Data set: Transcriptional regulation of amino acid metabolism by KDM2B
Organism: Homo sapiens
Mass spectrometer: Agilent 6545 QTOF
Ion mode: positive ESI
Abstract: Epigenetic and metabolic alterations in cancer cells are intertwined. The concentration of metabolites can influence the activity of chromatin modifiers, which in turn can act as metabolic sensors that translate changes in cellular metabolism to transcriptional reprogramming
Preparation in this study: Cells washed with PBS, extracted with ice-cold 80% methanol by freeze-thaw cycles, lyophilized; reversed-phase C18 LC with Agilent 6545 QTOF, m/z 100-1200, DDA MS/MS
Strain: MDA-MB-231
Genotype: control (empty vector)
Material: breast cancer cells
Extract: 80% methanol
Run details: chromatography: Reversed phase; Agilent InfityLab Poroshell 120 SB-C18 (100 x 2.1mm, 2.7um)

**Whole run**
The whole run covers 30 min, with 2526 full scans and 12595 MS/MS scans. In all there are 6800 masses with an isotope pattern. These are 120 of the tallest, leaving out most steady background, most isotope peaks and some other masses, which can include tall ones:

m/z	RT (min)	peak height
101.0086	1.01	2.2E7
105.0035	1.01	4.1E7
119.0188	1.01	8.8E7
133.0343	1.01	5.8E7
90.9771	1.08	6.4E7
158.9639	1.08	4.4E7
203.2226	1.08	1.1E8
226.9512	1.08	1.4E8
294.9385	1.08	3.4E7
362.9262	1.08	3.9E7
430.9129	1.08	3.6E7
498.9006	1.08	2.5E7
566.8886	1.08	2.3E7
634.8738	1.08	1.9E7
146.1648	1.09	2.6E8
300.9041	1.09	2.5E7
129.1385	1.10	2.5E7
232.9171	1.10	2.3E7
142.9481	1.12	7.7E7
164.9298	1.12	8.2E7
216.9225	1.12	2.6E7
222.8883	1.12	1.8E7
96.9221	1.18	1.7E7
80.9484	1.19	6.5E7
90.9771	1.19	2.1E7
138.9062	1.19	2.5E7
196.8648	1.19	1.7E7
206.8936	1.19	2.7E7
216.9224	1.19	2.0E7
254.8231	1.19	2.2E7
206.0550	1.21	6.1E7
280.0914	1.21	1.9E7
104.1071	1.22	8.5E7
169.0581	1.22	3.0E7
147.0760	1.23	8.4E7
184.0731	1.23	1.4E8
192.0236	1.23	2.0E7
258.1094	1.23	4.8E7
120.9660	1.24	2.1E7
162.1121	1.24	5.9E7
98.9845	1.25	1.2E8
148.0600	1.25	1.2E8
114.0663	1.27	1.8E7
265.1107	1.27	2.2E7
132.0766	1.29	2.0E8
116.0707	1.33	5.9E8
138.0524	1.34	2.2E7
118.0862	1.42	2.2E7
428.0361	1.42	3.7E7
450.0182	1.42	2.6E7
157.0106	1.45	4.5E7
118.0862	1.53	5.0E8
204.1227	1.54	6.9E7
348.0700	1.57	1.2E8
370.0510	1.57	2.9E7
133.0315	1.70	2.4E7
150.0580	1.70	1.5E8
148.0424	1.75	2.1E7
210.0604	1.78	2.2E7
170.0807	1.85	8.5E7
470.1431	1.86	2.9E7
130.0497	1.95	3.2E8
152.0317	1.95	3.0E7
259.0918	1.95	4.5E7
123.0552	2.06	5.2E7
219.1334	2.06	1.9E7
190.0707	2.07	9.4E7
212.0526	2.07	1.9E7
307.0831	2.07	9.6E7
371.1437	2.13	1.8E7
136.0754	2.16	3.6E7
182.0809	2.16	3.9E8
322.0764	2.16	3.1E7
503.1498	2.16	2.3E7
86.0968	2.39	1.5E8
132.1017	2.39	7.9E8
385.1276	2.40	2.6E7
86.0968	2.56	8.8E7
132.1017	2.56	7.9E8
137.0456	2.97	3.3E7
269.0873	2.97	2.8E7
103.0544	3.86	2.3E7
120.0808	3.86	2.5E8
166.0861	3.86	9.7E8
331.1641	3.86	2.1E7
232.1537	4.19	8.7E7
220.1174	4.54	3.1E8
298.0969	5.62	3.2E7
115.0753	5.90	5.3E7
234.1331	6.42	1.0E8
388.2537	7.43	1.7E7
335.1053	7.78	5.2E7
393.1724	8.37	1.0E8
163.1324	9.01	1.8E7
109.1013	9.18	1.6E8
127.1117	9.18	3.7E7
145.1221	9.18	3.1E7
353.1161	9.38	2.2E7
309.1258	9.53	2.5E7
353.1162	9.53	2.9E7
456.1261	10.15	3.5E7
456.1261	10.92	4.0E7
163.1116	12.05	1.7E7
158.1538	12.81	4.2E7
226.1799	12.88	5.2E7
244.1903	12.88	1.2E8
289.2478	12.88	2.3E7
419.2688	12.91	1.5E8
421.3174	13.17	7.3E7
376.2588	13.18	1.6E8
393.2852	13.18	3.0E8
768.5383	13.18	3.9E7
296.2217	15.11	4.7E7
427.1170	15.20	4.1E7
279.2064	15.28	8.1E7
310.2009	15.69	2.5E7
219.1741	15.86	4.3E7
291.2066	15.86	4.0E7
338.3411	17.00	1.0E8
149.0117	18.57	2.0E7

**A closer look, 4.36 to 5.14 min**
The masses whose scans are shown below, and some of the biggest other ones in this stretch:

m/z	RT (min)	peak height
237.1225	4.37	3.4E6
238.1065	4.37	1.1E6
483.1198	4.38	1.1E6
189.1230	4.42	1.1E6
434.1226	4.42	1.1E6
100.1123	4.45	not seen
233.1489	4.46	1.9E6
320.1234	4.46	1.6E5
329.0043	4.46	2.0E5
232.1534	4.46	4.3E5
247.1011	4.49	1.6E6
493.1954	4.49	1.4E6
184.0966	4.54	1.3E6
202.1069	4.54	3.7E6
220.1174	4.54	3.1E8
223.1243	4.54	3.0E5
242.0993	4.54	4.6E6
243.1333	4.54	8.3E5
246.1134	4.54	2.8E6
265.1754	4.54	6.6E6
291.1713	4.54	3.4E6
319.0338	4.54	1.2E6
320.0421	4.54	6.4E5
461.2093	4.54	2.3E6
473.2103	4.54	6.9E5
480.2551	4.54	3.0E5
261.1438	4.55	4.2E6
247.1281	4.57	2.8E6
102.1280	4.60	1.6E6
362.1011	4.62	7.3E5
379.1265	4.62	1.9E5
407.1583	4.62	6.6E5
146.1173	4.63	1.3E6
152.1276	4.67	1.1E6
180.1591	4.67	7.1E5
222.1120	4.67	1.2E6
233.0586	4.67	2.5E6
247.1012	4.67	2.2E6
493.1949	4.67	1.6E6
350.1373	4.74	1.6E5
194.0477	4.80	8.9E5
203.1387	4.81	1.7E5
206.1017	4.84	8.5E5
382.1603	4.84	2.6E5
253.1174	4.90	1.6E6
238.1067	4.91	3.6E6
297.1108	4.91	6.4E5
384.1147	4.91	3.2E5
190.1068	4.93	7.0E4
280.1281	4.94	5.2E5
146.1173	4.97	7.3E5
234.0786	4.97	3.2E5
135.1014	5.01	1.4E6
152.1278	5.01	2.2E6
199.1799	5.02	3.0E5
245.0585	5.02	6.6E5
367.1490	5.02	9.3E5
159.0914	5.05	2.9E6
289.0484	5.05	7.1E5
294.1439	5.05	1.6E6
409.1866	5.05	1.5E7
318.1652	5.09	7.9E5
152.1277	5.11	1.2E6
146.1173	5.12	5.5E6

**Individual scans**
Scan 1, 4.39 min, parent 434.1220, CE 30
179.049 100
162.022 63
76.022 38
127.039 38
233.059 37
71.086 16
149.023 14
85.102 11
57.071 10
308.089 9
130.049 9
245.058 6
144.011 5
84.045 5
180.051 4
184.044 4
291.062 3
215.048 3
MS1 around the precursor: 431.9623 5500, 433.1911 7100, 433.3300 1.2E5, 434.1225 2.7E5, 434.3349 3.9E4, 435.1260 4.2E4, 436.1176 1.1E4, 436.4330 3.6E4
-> Ion C16H24N3O9S+, likely [M+H]+ of C16H23N3O9S; structure open. Estimated probability 0.97. Class: Carboxylic acids and derivatives.
Peak assignments:
57.071 = C4H9+
71.086 = C5H11+
76.022 = C2H6NS+
84.045 = C4H6NO+
85.102 = C6H13+
127.039 = C6H7O3+
130.049 = C5H8NO3+
144.011 = C5H6NO2S+
149.023 = C8H5O3+
308.089 = C13H14N3O6+

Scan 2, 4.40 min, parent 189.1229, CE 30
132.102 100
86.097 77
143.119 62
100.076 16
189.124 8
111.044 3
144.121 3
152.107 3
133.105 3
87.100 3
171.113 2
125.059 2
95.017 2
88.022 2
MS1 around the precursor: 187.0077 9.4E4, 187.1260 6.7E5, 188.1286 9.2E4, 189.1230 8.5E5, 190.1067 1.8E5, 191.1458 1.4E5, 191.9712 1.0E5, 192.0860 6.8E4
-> Ion C8H17N2O3+, likely [M+H]+ of C8H16N2O3; structure open. Estimated probability 0.95. Class: Carboxylic acids and derivatives.
Peak assignments:
86.097 = C5H12N+
100.076 = C5H10NO+
132.102 = C6H14NO2+
143.119 = C7H15N2O+
189.124 = C8H17N2O3+ precursor
Ranked candidates for C8H16N2O3 [M+H]+:
Gly-Ile, CCC(C)C(NC(=O)CN)C(=O)O, p=15%
Gly-Leu, CC(C)CC(NC(=O)CN)C(=O)O, p=12%
something else, p=73%

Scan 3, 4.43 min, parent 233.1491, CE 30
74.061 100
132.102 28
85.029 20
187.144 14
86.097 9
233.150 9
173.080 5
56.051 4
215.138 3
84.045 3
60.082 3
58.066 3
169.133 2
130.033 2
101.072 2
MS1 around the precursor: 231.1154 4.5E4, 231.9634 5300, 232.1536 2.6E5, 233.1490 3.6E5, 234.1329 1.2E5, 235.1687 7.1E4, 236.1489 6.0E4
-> Ion C10H21N2O4+, likely [M+H]+ of C10H20N2O4; structure open. Estimated probability 0.97. Class: Carboxylic acids and derivatives.
Peak assignments:
74.061 = C3H8NO+
85.029 = C4H5O2+
86.097 = C5H12N+
132.102 = C6H14NO2+
187.144 = C9H19N2O2+
233.150 = C10H21N2O4+ precursor

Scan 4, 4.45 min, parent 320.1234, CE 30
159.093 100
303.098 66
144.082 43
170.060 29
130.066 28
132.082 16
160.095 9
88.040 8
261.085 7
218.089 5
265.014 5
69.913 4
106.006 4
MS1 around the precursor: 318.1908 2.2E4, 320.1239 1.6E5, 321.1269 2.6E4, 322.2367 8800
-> [M+H]+ of C15H17N3O5; probably Tryptophyl-Aspartate, NC(Cc1c[nH]c2ccccc12)C(=O)NC(CC(=O)O)C(=O)O or a near isomer. Estimated probability 0.71. Class: Carboxylic acids and derivatives.
Peak assignments:
88.040 = C3H6NO2+
130.066 = C9H8N+
132.082 = C9H10N+
144.082 = C10H10N+
159.093 = C10H11N2+
170.060 = C11H8NO+
303.098 = C15H15N2O5+

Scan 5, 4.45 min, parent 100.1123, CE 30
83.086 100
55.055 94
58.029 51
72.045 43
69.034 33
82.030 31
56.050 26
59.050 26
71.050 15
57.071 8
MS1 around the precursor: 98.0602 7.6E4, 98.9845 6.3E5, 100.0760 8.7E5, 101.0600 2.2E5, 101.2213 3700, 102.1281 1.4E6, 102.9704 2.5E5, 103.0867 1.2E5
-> Ion C6H14N+, likely [M+H]+ of C6H13N; structure open. Estimated probability 0.96.
Peak assignments:
55.055 = C4H7+
56.050 = C3H6N+
57.071 = C4H9+
83.086 = C6H11+
Ranked candidates for C6H13N [M+H]+:
Cyclohexylamine, NC1CCCCC1, p=27%
something else, p=73%

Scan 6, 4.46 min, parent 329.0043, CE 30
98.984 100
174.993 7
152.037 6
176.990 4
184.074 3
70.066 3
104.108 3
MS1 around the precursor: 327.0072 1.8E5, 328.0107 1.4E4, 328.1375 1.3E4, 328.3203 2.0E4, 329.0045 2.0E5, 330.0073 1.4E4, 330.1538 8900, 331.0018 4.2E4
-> Ranked ion formulas (unconfirmed): C6H11N4O8P2+ 0.11.

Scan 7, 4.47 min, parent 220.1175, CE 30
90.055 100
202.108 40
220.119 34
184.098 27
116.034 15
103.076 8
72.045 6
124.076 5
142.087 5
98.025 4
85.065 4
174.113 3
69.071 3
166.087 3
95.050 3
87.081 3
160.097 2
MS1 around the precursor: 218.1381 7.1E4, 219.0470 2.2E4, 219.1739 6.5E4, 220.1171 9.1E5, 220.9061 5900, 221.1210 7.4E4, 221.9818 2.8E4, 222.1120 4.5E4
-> Putatively pantothenic acid (C9H17NO5, [M+H]+): O=C(O)CCNC(=O)C(O)C(C)(C)CO. Compound class: Organic oxygen compounds / Organooxygen compounds.
Peak assignments:
69.071 = C5H9+
72.045 = C3H6NO+
85.065 = C5H9O+
87.081 = C5H11O+
90.055 = C3H8NO2+
95.050 = C6H7O+
98.025 = C4H4NO2+
103.076 = C5H11O2+ (piece *C(O)C(C)(C)CO)
116.034 = C4H6NO3+ (piece *C(=O)NCCC(=O)O)
124.076 = C7H10NO+
142.087 = C7H12NO2+
160.097 = C7H14NO3+ (piece *CNC(=O)C(O)C(C)(C)CO)
166.087 = C9H12NO2+
174.113 = C8H16NO3+
184.098 = C9H14NO3+
202.108 = C9H16NO4+
220.119 = C9H18NO5+ precursor

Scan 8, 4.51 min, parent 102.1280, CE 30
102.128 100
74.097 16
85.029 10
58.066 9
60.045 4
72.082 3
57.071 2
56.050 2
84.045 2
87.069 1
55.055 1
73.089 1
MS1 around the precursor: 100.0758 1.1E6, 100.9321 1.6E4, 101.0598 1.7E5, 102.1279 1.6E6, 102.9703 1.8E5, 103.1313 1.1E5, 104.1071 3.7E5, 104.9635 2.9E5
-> Ion C6H16N+, likely [M+H]+ of C6H15N; structure open. Estimated probability 0.98. Class: Organonitrogen compounds.
Peak assignments:
55.055 = C4H7+
57.071 = C4H9+
58.066 = C3H8N+
72.082 = C4H10N+
74.097 = C4H12N+
102.128 = C6H16N+ precursor
Ranked candidates for C6H15N [M+H]+:
Triethylamine, CCN(CC)CC, p=52%
hexylamine, CCCCCCN, p=5%
something else, p=43%

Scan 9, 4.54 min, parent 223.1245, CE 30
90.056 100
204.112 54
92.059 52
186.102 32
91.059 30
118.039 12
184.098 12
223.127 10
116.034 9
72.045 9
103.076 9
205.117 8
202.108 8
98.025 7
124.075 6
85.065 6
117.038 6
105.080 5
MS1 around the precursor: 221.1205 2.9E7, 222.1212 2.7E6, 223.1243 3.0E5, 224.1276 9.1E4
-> By mass alone: 90.056 C3H8NO2+, 72.045 C3H6NO+.

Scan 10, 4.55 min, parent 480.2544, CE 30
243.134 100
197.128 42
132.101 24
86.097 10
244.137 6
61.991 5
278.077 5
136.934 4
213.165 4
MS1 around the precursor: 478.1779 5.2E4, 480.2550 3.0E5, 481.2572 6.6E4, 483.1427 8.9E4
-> Tentative composition C20H38N3O10+. This ion alone may not settle the call.

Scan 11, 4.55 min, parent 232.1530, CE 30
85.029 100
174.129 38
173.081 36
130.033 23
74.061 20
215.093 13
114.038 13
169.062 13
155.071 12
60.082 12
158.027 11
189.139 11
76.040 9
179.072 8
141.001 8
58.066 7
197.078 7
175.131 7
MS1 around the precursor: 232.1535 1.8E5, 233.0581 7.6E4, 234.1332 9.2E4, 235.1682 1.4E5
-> [M+H]+ of CAR 4:0, C11H21NO4 (rule-based lipid annotation).
Peak assignments:
58.066 = C3H8N+
60.082 = C3H10N+
74.061 = C3H8NO+
76.040 = C2H6NO2+
85.029 = C4H5O2+
155.071 = C8H11O3+
173.081 = C8H13O4+

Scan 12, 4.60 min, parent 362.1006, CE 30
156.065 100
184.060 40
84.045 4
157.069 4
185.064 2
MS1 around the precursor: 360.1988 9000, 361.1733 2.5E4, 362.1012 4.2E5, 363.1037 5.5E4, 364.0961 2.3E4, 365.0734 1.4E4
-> Unassigned.

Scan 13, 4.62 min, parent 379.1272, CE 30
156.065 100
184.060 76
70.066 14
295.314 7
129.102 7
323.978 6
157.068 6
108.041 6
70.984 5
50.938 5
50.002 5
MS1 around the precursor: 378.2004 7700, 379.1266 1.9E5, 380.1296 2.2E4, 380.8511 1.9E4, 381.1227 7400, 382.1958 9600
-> By mass alone: 129.102 C6H13N2O+. Ranked ion formulas (unconfirmed): C13H23N4O7S+ 0.32.

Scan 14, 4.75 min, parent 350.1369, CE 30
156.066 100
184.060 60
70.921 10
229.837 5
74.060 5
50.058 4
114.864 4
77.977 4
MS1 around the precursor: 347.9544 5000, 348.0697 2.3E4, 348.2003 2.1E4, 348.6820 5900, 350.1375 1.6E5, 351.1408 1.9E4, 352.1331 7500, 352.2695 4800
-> By mass alone: 156.066 C7H10NO3+.

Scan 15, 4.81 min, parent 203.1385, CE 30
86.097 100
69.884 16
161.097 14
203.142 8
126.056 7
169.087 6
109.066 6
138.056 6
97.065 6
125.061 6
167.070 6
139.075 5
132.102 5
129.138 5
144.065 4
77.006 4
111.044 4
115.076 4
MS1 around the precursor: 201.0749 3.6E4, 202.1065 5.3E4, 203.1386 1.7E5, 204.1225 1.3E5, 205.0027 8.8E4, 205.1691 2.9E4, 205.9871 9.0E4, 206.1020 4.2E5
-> Composition C9H19N2O3+; not identified further. Estimated probability 0.92. Class: Carboxylic acids and derivatives.
Peak assignments:
86.097 = C5H12N+
97.065 = C6H9O+
109.066 = C7H9O+
125.061 = C7H9O2+
126.056 = C6H8NO2+
129.138 = C7H17N2+
132.102 = C6H14NO2+
139.075 = C8H11O2+
144.065 = C6H10NO3+
Ranked candidates for C9H18N2O3 [M+H]+:
Ala-Ile, CCC(C)C(NC(=O)C(C)N)C(=O)O, p=25%
Ala-Leu, CC(C)CC(NC(=O)C(C)N)C(=O)O, p=15%
Leu-ala, CC(C)CC(N)C(=O)NC(C)C(=O)O, p=10%
something else, p=50%

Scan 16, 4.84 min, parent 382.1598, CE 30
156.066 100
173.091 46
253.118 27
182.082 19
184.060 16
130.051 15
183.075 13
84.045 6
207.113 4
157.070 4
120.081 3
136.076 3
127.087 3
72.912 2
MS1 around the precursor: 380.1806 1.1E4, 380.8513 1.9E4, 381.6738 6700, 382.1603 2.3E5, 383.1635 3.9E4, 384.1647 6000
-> Ion C17H24N3O7+, likely [M+H]+ of C17H23N3O7; structure open. Estimated probability 0.99. Class: Carboxylic acids and derivatives.
Peak assignments:
84.045 = C4H6NO+
130.051 = C5H8NO3+
156.066 = C7H10NO3+
182.082 = C9H12NO3+

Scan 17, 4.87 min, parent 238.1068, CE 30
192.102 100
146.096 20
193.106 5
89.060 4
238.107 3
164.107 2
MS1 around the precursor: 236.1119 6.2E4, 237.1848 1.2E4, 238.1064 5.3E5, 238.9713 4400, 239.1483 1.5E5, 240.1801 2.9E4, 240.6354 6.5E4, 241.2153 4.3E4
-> Ion C12H16NO4+, likely [M+H]+ of C12H15NO4; structure open. Estimated probability 0.98. Class: Carboxylic acids and derivatives.
Peak assignments:
192.102 = C11H14NO2+
238.107 = C12H16NO4+ precursor

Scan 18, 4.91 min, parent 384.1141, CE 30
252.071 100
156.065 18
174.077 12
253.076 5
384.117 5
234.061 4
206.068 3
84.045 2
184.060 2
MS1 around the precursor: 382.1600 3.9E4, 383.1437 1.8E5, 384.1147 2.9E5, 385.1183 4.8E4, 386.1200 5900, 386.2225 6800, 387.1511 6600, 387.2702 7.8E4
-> Level 3: C14H17N5O8 | [M+H]+ | S-N6-succinyladenosine or isomer | O=C(O)CC(Nc1ncnc2c1ncn2C1OC(CO)C(O)C1O)C(=O)O. Belongs to Nucleosides, nucleotides, and analogues / Purine nucleosides.
Peak assignments:
206.068 = C8H8N5O2+
234.061 = C8H12NO7+
384.117 = C14H18N5O8+ precursor

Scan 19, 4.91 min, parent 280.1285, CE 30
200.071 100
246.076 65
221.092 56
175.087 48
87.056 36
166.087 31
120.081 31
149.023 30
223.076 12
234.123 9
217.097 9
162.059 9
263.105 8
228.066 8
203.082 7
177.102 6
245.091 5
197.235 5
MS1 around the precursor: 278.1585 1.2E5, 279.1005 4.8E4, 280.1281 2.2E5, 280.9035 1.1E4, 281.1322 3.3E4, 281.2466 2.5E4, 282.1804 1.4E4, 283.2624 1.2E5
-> Putatively asparaginyl-phenylalanine (C13H17N3O4, [M+H]+): NC(=O)CC(N)C(=O)NC(Cc1ccccc1)C(=O)O. Belongs to Organic acids and derivatives / Carboxylic acids and derivatives.
Peak assignments:
87.056 = C3H7N2O+
120.081 = C8H10N+ phenylalanine immonium
149.023 = C8H5O3+
166.087 = C9H12NO2+ (piece *NC(Cc1ccccc1)C(=O)O)
175.087 = C10H11N2O+
177.102 = C10H13N2O+
200.071 = C12H10NO2+
203.082 = C11H11N2O2+
217.097 = C12H13N2O2+
221.092 = C11H13N2O3+ (piece *C(N)C(=O)NC(Cc1ccccc1)C(=O)O)

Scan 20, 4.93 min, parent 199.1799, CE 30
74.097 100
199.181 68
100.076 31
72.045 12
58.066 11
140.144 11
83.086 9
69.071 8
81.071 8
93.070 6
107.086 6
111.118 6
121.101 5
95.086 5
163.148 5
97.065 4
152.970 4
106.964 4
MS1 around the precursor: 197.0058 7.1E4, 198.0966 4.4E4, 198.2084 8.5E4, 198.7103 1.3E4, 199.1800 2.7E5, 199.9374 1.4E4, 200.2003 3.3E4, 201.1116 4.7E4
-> Ion C11H23N2O+, likely [M+H]+ of C11H22N2O; structure open. Estimated probability 0.94. Class: Organic carbonic acids and derivatives.
Peak assignments:
58.066 = C3H8N+
69.071 = C5H9+
72.045 = C3H6NO+
74.097 = C4H12N+
81.071 = C6H9+
83.086 = C6H11+
93.070 = C7H9+
95.086 = C7H11+
97.065 = C6H9O+
100.076 = C5H10NO+
107.086 = C8H11+
111.118 = C8H15+
121.101 = C9H13+
140.144 = C9H18N+
199.181 = C11H23N2O+ precursor
Ranked candidates for C11H22N2O [M+H]+:
3-cyclohexyl-1,1-diethylurea, CCN(CC)C(=O)NC1CCCCC1, p=17%
something else, p=83%

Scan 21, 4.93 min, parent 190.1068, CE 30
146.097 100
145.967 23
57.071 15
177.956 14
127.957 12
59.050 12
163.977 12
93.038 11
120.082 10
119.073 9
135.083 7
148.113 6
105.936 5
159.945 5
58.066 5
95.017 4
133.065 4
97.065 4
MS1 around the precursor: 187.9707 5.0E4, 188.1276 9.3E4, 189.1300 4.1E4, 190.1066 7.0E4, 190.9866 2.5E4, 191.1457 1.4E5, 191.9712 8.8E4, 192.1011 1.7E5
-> Tentative composition C8H16NO4+. Some main peaks are unassigned, so the spectrum may be mixed.

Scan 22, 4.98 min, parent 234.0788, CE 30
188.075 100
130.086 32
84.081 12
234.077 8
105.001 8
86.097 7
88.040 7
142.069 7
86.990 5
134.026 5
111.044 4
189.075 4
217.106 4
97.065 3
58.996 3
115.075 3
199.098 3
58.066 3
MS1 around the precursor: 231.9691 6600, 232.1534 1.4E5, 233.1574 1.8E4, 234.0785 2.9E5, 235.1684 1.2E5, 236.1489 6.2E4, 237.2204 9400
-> Ion C9H16NO4S+, likely [M+H]+ of C9H15NO4S; structure open. Estimated probability 0.99. Class: Carboxylic acids and derivatives.
Peak assignments:
84.081 = C5H10N+
86.097 = C5H12N+
86.990 = C3H3OS+
88.040 = C3H6NO2+
105.001 = C3H5O2S+
111.044 = C6H7O2+
130.086 = C6H12NO2+
142.069 = C7H12NS+
188.075 = C8H14NO2S+
Ranked candidates for C9H15NO4S [M+H]+:
CC(C)CC1(C(=O)O)NC(C(=O)O)CS1 (in silico), p=15%
something else, p=85%

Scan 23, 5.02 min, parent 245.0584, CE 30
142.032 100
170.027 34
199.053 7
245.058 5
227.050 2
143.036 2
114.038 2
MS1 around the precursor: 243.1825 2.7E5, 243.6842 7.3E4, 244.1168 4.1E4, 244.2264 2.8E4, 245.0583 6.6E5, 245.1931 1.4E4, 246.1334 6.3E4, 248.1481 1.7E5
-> Ion C9H13N2O4S+, likely [M+H]+ of C9H12N2O4S; structure open. Estimated probability 0.98. Class: Carboxylic acids and derivatives.
Peak assignments:
142.032 = C6H8NOS+
170.027 = C7H8NO2S+
245.058 = C9H13N2O4S+ precursor
Ranked candidates for C9H12N2O4S [M+H]+:
O=C(O)CNC(=O)C1CSC2CCC(=O)N21 (in silico), p=13%
Cc1sc(=O)n(CC(=O)NCC(=O)O)c1C, p=6%
something else, p=81%

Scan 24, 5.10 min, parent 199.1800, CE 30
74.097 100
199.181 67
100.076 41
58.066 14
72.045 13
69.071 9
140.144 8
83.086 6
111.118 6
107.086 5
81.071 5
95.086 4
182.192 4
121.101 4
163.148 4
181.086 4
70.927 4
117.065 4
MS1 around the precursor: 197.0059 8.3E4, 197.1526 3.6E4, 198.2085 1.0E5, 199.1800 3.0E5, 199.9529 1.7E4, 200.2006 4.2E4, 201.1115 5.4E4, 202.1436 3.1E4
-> Ion C11H23N2O+, likely [M+H]+ of C11H22N2O; structure open. Estimated probability 0.94. Class: Organic carbonic acids and derivatives.
Peak assignments:
58.066 = C3H8N+
69.071 = C5H9+
72.045 = C3H6NO+
74.097 = C4H12N+
81.071 = C6H9+
83.086 = C6H11+
95.086 = C7H11+
100.076 = C5H10NO+
107.086 = C8H11+
111.118 = C8H15+
121.101 = C9H13+
140.144 = C9H18N+
199.181 = C11H23N2O+ precursor
Ranked candidates for C11H22N2O [M+H]+:
3-cyclohexyl-1,1-diethylurea, CCN(CC)C(=O)NC1CCCCC1, p=17%
something else, p=83%

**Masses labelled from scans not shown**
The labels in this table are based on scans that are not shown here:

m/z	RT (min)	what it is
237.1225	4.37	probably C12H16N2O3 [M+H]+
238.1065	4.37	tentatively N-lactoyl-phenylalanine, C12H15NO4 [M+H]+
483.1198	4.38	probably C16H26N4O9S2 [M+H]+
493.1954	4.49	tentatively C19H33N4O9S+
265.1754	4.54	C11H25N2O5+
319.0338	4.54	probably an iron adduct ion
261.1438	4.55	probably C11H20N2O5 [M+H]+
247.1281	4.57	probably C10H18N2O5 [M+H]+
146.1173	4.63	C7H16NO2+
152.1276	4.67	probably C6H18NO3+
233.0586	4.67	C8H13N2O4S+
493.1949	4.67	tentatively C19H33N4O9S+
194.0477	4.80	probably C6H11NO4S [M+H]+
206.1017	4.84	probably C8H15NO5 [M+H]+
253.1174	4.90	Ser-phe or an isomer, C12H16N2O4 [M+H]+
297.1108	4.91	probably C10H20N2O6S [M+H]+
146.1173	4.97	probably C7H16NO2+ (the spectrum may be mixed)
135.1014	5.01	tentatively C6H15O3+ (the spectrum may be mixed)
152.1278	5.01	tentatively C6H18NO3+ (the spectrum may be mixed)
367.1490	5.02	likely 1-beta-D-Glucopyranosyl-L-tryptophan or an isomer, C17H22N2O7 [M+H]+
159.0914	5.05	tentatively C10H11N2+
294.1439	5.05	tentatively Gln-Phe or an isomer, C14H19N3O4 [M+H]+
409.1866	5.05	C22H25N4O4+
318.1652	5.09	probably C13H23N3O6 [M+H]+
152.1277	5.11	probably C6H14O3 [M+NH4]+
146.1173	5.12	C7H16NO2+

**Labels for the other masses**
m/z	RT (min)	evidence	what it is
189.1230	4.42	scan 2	probably C8H16N2O3 [M+H]+
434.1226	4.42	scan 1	probably C16H23N3O9S [M+H]+
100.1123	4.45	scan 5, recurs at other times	probably C6H13N [M+H]+ (not in the survey scan, so doubtful) (perhaps background, or a peak's tail)
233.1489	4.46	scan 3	probably C10H20N2O4 [M+H]+
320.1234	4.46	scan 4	likely Tryptophyl-Aspartate or an isomer, C15H17N3O5 [M+H]+
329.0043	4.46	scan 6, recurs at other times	no label (perhaps background, or a peak's tail)
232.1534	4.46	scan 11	CAR 4:0, C11H21NO4 [M+H]+
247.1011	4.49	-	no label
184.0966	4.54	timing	probably [M+H-2H2O]+ of the molecule that gives 220.1174 (putatively pantothenic acid)
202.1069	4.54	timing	probably [M+H-H2O]+ of the molecule that gives 220.1174 (putatively pantothenic acid)
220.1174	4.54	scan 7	putatively pantothenic acid, C9H17NO5 [M+H]+
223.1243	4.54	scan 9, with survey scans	probably an isotope peak of 220.1174
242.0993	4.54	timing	probably [M+Na]+ of the molecule that gives 220.1174 (putatively pantothenic acid)
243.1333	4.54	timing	probably [M+H-H2O]+ of the molecule that gives 261.1438 (C11H20N2O5)
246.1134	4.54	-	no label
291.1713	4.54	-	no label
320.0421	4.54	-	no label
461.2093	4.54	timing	probably [2M+Na]+ of the molecule that gives 220.1174 (putatively pantothenic acid)
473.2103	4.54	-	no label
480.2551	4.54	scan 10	tentatively C20H38N3O10+
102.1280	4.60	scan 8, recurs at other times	probably C6H15N [M+H]+ (perhaps background, or a peak's tail)
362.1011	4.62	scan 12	no label
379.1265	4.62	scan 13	no label
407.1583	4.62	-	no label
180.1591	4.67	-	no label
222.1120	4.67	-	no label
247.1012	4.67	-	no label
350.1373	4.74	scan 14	no label
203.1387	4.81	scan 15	C9H19N2O3+
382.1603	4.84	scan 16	probably C17H23N3O7 [M+H]+
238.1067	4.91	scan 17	probably C12H15NO4 [M+H]+
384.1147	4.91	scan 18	tentatively S-N6-succinyladenosine or an isomer, C14H17N5O8 [M+H]+
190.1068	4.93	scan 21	tentatively C8H16NO4+ (the spectrum may be mixed)
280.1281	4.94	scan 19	putatively asparaginyl-phenylalanine, C13H17N3O4 [M+H]+
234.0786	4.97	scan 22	probably C9H15NO4S [M+H]+
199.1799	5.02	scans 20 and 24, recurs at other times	probably C11H22N2O [M+H]+ (perhaps background, or a peak's tail)
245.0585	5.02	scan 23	probably C9H12N2O4S [M+H]+
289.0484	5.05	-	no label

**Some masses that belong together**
- At 4.54 min, 5 masses probably come from one molecule, putatively pantothenic acid (C9H17NO5): 220.1174 [M+H]+, 242.0993 [M+Na]+, 202.1069 [M+H-H2O]+, 184.0966 [M+H-2H2O]+ and 461.2093 [2M+Na]+.
- At 4.55 min, 2 masses probably come from one molecule, C11H20N2O5: 261.1438 [M+H]+ and 243.1333 [M+H-H2O]+.